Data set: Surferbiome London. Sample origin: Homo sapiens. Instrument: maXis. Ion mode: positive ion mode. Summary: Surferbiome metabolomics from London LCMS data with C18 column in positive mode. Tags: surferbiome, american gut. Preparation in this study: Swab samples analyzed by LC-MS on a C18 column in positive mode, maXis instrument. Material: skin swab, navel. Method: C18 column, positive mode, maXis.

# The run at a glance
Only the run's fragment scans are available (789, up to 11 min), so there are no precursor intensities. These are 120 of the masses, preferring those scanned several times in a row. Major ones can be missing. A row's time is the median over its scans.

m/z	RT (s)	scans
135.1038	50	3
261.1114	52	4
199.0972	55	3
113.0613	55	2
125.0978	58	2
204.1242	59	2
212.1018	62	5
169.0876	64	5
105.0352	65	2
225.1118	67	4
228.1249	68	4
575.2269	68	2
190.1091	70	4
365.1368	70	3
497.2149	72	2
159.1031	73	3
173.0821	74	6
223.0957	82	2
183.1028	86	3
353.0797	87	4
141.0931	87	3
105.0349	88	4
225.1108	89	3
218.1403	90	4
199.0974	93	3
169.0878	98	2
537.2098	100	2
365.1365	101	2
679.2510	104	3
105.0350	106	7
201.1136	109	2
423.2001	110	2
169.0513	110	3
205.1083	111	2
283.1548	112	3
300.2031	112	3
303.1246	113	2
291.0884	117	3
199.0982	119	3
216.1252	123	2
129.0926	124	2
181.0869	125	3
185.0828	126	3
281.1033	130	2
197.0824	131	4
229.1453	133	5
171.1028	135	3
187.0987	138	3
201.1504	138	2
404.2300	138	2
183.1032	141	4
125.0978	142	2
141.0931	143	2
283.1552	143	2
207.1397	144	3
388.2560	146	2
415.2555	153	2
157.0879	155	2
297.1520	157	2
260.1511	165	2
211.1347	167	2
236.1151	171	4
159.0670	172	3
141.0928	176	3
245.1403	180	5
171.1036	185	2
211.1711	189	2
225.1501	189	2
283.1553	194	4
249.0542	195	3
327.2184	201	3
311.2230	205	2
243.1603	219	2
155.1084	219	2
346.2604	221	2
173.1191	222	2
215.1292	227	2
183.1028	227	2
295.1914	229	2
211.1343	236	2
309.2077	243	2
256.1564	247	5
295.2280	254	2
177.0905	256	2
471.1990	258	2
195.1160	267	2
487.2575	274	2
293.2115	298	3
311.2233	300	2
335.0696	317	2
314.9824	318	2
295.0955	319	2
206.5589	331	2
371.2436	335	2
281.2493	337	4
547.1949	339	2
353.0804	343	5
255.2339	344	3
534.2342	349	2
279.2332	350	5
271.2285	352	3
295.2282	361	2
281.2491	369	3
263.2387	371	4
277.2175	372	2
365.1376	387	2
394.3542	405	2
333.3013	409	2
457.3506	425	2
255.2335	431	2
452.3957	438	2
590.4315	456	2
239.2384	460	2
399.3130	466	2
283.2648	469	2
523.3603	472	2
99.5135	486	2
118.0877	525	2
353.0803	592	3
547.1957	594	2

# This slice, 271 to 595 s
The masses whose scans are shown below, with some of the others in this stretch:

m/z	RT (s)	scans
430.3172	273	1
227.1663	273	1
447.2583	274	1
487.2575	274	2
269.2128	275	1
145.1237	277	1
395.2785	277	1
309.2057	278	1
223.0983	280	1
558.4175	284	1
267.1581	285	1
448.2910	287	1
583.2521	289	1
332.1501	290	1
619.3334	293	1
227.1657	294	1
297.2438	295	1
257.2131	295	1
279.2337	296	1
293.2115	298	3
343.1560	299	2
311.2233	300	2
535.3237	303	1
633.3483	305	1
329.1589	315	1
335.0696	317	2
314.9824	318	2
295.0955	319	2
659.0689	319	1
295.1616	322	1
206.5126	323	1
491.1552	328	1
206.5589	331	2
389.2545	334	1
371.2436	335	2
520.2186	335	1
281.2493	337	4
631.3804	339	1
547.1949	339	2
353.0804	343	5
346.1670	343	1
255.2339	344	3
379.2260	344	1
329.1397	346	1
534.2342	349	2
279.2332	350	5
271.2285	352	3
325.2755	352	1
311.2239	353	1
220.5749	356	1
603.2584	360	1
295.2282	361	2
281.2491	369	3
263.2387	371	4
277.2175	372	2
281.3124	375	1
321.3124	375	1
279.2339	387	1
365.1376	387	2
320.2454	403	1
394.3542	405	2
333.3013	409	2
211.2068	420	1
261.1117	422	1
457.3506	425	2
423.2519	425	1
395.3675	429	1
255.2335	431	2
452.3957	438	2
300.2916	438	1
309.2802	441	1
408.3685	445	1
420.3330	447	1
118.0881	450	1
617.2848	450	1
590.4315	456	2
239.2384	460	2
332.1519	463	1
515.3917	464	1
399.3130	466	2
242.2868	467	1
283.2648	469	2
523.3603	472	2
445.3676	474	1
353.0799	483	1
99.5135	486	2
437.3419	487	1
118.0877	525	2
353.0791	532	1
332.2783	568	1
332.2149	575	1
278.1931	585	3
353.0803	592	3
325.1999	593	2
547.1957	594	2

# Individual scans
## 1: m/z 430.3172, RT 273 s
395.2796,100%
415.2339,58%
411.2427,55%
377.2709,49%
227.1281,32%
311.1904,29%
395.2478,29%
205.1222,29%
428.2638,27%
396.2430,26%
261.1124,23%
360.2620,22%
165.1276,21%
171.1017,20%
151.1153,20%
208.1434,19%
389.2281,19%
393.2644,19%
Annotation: Mass differences fit H2O + NH3 to 395.2796. By mass alone: 171.1017 C9H15O3+, 165.1276 C11H17O+.

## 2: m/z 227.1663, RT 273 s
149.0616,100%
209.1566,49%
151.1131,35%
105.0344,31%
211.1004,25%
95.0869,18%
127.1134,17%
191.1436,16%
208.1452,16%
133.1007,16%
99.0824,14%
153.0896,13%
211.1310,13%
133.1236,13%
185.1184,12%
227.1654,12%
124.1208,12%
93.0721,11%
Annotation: Mass differences fit 2 H2O to 191.1436, C3H6 to 185.1184.

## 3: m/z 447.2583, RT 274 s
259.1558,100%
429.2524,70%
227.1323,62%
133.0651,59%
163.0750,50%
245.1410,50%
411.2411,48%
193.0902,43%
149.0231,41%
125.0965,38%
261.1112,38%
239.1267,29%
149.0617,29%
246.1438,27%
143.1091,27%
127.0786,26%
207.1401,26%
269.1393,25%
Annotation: By mass alone: 125.0965 C8H13O+.

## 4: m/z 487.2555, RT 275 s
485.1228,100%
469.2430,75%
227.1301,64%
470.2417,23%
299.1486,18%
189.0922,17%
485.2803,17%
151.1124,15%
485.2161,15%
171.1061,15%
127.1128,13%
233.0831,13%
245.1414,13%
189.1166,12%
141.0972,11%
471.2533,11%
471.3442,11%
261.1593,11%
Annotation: Mass differences fit H2O to 469.2430.

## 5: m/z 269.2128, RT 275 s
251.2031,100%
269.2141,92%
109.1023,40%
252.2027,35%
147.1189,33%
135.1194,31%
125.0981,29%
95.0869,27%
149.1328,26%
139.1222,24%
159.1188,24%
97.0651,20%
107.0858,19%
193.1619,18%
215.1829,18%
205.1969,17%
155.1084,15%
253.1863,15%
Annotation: By mass alone: 149.1328 C11H17+, 107.0858 C8H11+, 97.0651 C6H9O+.

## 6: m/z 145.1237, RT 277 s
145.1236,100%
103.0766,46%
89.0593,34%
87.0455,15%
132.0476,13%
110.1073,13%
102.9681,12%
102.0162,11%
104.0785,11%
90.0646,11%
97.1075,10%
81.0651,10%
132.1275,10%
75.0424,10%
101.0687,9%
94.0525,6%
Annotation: Mass differences fit C3H6 to 103.0766. By mass alone: 89.0593 C4H9O2+. Often a marker: 89.0593 (polyethylene glycol unit); isomers are possible.

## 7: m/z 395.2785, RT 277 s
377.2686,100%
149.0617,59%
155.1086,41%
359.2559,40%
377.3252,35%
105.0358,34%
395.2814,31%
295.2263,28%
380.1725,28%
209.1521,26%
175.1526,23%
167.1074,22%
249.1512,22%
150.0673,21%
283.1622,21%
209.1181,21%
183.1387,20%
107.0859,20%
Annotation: Tentative composition C23H39O5+. This scan alone may not settle the call. Some main peaks are unassigned, so the spectrum may be mixed.

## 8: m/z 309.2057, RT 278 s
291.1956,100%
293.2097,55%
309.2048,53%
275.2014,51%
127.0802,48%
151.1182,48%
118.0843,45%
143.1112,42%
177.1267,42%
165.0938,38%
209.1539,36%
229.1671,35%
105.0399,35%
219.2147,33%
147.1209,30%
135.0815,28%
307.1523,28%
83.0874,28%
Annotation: Tentative composition C18H29O4+. Some main peaks are unassigned, so the spectrum may be mixed.

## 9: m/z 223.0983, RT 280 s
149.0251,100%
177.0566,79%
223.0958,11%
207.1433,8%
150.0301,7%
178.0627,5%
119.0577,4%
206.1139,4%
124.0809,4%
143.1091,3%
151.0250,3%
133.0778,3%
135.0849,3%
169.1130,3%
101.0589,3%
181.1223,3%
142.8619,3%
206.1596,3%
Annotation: Tentative composition C12H15O4+. This scan alone may not settle the call. Some main peaks are unassigned, so the spectrum may be mixed.

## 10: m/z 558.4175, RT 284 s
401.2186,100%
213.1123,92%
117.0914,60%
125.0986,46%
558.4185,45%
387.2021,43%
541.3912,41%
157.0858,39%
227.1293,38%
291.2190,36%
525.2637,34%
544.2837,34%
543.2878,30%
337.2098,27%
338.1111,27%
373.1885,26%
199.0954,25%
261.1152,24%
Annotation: By mass alone: 157.0858 C8H13O3+, 117.0914 C6H13O2+. Tentative formulas, best first: C34H56NO5+ 0.32.

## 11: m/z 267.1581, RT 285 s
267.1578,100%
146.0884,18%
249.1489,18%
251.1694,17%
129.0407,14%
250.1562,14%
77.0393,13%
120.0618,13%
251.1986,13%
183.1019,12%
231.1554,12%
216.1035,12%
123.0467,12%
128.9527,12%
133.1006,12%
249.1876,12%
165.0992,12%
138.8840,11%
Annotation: Tentative composition C15H23O4+. This scan alone may not settle the call. Some main peaks are unassigned, so the spectrum may be mixed.

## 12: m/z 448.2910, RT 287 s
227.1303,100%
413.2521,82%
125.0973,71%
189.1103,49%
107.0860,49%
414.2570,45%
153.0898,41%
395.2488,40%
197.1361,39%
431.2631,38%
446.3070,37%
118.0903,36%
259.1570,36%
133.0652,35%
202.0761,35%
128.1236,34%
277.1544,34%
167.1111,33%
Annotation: Tentative composition C22H42NO8+.

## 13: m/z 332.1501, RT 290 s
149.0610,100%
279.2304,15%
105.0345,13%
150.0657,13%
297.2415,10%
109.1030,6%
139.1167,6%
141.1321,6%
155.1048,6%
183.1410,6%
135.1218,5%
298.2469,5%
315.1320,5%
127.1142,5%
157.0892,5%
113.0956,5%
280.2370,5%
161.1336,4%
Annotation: Tentative composition C18H22NO5+.

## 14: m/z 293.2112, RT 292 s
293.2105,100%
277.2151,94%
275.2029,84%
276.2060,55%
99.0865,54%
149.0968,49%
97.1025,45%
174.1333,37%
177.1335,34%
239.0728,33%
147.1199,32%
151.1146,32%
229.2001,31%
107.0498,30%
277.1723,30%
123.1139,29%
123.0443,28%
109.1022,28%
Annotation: The ion is C18H29O3+. Some main peaks are unassigned, so the spectrum may be mixed.

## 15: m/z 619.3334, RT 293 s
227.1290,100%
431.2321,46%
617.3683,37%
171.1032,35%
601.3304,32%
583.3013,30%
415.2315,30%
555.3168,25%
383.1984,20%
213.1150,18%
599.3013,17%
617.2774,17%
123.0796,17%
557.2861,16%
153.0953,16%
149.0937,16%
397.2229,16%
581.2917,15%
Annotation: Mass differences fit CH2O2 + H2O to 555.3168.

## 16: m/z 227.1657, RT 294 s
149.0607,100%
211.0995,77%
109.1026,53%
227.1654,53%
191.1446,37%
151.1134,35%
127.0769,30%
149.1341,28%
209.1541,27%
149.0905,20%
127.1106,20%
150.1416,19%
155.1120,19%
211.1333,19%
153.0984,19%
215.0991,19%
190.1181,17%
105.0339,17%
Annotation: Mass differences fit H2O to 209.1541, 2 H2O to 191.1446.

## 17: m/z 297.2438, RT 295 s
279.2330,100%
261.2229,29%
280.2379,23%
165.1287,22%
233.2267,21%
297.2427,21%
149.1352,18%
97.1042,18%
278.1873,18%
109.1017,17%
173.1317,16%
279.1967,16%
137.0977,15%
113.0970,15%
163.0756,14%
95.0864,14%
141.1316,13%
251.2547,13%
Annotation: Tentative composition C18H33O3+.

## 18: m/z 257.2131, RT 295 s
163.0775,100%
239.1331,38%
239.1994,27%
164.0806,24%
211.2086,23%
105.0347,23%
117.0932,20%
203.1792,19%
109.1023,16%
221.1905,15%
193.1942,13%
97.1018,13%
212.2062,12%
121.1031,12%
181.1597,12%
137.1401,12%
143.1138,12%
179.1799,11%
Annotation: Tentative composition C15H29O3+. This scan alone may not settle the call. Some main peaks are unassigned, so the spectrum may be mixed.

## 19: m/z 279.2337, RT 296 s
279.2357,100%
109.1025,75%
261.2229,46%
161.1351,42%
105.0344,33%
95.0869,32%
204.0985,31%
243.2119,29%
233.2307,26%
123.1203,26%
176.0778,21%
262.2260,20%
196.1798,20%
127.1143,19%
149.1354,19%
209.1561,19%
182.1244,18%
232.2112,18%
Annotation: Mass differences fit H2O to 261.2229, 2 H2O to 243.2119.

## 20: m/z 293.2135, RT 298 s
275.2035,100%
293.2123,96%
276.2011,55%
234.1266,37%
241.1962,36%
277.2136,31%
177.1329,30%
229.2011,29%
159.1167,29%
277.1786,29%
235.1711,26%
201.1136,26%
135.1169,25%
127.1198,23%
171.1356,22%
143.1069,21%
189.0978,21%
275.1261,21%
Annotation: Not annotated.

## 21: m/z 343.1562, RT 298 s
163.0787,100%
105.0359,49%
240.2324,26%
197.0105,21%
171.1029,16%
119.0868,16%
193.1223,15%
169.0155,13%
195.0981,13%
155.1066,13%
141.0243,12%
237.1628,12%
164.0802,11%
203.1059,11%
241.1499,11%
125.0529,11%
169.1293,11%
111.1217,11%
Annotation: The ion is C20H23O5+. This scan alone may not settle the call. Some main peaks are unassigned, so the spectrum may be mixed.

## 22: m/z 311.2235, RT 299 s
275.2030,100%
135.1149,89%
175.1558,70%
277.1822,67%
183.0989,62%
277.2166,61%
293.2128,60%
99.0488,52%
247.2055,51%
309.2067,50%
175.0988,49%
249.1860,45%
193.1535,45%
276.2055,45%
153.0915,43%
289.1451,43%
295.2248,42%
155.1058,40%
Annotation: Tentative composition C18H31O4+. This scan alone may not settle the call. Some main peaks are unassigned, so the spectrum may be mixed.

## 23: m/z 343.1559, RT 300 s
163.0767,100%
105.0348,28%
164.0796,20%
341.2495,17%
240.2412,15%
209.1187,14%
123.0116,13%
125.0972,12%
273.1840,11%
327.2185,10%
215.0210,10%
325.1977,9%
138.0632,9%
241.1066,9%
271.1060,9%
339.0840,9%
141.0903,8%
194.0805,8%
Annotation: Tentative composition C20H23O5+.

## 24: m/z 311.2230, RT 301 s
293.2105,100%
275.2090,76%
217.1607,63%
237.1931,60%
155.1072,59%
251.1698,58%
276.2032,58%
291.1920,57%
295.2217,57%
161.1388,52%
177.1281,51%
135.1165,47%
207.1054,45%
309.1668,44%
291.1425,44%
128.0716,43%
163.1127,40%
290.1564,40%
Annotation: Tentative composition C18H31O4+. Some main peaks are unassigned, so the spectrum may be mixed.

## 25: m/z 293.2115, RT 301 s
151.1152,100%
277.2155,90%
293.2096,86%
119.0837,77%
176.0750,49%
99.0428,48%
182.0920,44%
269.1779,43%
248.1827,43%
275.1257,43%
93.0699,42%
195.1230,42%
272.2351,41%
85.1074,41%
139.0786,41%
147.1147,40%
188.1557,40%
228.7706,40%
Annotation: Tentative composition C18H29O3+. Some main peaks are unassigned, so the spectrum may be mixed.

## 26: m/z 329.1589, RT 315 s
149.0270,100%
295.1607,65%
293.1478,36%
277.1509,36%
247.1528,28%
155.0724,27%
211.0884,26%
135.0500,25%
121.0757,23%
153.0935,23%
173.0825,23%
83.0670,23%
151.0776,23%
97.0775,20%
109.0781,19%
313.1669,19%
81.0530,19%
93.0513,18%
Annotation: By mass alone: 121.0757 C7H9N2+.

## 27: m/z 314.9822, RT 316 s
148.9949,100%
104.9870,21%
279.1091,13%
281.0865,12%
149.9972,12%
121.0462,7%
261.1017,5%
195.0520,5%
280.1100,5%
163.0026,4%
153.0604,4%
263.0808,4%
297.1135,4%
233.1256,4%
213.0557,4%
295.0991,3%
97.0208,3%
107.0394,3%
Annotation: Tentative formulas, best first: C10H7F3KN2O2S+ 0.49.

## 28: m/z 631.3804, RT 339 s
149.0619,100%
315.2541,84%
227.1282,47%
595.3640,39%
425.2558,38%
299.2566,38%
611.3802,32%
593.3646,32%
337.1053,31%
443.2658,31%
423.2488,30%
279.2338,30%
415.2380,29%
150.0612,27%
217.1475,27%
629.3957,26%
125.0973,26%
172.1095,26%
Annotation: No confident match or formula.

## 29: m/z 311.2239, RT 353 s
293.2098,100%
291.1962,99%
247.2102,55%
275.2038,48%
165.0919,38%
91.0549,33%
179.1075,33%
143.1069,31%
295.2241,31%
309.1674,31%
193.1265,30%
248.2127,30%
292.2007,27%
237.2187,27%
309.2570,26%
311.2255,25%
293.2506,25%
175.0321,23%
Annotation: Tentative composition C18H31O4+. This scan alone may not settle the call.

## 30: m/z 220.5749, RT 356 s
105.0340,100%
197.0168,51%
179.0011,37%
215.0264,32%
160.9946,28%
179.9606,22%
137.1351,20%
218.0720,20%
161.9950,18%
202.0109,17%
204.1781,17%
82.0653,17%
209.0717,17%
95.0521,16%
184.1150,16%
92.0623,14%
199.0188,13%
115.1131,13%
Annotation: No confident match or formula.

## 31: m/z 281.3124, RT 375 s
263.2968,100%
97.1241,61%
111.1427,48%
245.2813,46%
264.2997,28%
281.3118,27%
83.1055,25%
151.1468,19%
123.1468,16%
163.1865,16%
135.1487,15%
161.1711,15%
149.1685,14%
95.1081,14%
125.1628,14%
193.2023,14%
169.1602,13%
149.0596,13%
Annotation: No annotation.

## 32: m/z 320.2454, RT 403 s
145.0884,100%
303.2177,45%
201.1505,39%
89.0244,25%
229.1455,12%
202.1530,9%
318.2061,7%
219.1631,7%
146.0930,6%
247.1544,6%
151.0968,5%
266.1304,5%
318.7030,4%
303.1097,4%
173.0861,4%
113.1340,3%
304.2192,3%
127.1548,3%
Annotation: Mass differences fit NH3 to 303.2177.

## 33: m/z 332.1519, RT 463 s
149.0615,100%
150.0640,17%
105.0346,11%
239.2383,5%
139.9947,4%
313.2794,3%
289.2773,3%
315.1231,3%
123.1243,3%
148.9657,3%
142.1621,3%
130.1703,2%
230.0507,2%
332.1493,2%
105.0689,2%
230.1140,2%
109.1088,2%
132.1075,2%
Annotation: The ion is C18H22NO5+. This scan alone may not settle the call. Some main peaks are unassigned, so the spectrum may be mixed.

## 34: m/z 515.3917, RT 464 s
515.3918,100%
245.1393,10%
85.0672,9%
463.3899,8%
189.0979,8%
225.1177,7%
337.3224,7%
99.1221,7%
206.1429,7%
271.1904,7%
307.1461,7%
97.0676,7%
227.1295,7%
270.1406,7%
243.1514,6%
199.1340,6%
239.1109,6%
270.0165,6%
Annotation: Tentative composition C27H56NaO7+. This ion alone may not settle the call.

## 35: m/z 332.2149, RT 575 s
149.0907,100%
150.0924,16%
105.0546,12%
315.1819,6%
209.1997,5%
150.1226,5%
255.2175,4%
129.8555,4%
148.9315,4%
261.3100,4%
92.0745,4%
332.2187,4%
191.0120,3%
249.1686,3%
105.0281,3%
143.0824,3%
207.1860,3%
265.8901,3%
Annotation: By mass alone: 149.0907 C5H13N2O3+, 105.0546 C4H9O3+.

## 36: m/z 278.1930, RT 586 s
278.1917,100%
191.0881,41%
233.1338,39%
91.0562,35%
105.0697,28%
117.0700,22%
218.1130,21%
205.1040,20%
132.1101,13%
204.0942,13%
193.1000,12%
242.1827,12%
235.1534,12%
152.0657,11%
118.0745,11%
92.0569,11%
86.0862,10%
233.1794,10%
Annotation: Mass differences fit C2H7N to 233.1338. By mass alone: 117.0700 C9H9+, 105.0697 C8H9+.

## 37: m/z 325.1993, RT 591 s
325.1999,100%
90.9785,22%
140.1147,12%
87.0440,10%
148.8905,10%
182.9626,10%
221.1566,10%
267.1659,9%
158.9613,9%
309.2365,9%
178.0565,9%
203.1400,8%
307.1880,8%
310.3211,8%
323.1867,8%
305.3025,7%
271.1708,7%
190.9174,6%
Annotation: Mass differences fit H2O to 307.1880. By mass alone: 87.0440 C4H7O2+.

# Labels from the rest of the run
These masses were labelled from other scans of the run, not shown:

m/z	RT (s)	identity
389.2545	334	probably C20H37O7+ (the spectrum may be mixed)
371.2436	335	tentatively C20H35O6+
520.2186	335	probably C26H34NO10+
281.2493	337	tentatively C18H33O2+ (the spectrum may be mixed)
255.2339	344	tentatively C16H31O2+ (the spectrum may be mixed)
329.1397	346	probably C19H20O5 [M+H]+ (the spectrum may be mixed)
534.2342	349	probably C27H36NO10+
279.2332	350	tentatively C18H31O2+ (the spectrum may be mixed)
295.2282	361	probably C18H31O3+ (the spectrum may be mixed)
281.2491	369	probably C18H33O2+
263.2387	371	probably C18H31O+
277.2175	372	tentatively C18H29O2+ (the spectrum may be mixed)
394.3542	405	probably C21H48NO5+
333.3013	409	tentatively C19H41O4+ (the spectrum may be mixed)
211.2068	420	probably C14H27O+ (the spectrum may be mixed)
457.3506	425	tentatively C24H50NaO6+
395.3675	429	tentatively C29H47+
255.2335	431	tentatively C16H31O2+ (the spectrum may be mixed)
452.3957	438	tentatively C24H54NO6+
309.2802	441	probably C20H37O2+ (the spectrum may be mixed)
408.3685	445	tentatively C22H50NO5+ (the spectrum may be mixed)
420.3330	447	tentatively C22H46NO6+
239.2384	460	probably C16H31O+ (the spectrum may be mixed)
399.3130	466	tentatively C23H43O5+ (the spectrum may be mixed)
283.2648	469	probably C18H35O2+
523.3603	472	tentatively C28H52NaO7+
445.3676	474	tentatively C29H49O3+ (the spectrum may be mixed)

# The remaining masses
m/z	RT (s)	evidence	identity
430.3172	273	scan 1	unknown
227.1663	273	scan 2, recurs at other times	unknown (perhaps background, or a peak's tail)
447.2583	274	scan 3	unknown
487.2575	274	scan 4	unknown
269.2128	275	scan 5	unknown
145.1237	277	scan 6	unknown
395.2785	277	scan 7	tentatively C23H39O5+ (the spectrum may be mixed)
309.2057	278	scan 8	tentatively C18H29O4+ (the spectrum may be mixed)
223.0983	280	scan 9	tentatively C12H15O4+ (the spectrum may be mixed)
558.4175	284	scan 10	unknown
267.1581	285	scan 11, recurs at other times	tentatively C15H23O4+ (the spectrum may be mixed) (perhaps background, or a peak's tail)
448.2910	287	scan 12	tentatively C22H42NO8+
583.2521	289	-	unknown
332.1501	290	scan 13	tentatively C18H22NO5+
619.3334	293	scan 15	unknown
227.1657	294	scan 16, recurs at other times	unknown (perhaps background, or a peak's tail)
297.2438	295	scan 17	tentatively C18H33O3+
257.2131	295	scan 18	tentatively C15H29O3+ (the spectrum may be mixed)
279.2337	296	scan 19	unknown
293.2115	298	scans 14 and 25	probably C18H29O3+ (the spectrum may be mixed)
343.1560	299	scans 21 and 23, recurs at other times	probably C20H23O5+ (the spectrum may be mixed) (perhaps background, or a peak's tail)
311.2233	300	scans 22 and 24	tentatively C18H31O4+ (the spectrum may be mixed)
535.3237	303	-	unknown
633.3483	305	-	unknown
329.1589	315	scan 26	unknown
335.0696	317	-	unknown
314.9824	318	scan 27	unknown
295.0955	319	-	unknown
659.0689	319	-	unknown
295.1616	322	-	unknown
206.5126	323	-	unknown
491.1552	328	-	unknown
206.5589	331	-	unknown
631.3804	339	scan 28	unknown
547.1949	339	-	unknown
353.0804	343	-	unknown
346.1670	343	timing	probably [M+NH4]+ of the molecule that gives 329.1397 (C19H20O5)
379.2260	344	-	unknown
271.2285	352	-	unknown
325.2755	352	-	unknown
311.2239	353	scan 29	tentatively C18H31O4+
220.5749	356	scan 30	unknown
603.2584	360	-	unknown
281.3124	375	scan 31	unknown
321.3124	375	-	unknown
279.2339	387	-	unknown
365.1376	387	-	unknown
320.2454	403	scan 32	unknown
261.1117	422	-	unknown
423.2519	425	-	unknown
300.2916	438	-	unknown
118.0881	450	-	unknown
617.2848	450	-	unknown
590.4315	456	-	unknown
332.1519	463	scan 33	probably C18H22NO5+ (the spectrum may be mixed)
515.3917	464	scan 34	tentatively C27H56NaO7+
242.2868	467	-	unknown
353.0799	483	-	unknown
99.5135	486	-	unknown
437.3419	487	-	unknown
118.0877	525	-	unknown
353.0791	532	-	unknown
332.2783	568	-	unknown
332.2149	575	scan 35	unknown
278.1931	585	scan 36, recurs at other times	unknown (perhaps background, or a peak's tail)
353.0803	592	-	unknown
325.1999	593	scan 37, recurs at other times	unknown (perhaps background, or a peak's tail)
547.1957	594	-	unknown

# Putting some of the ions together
- At 346 s, 2 masses probably come from one molecule, C19H20O5: 329.1397 [M+H]+ and 346.1670 [M+NH4]+.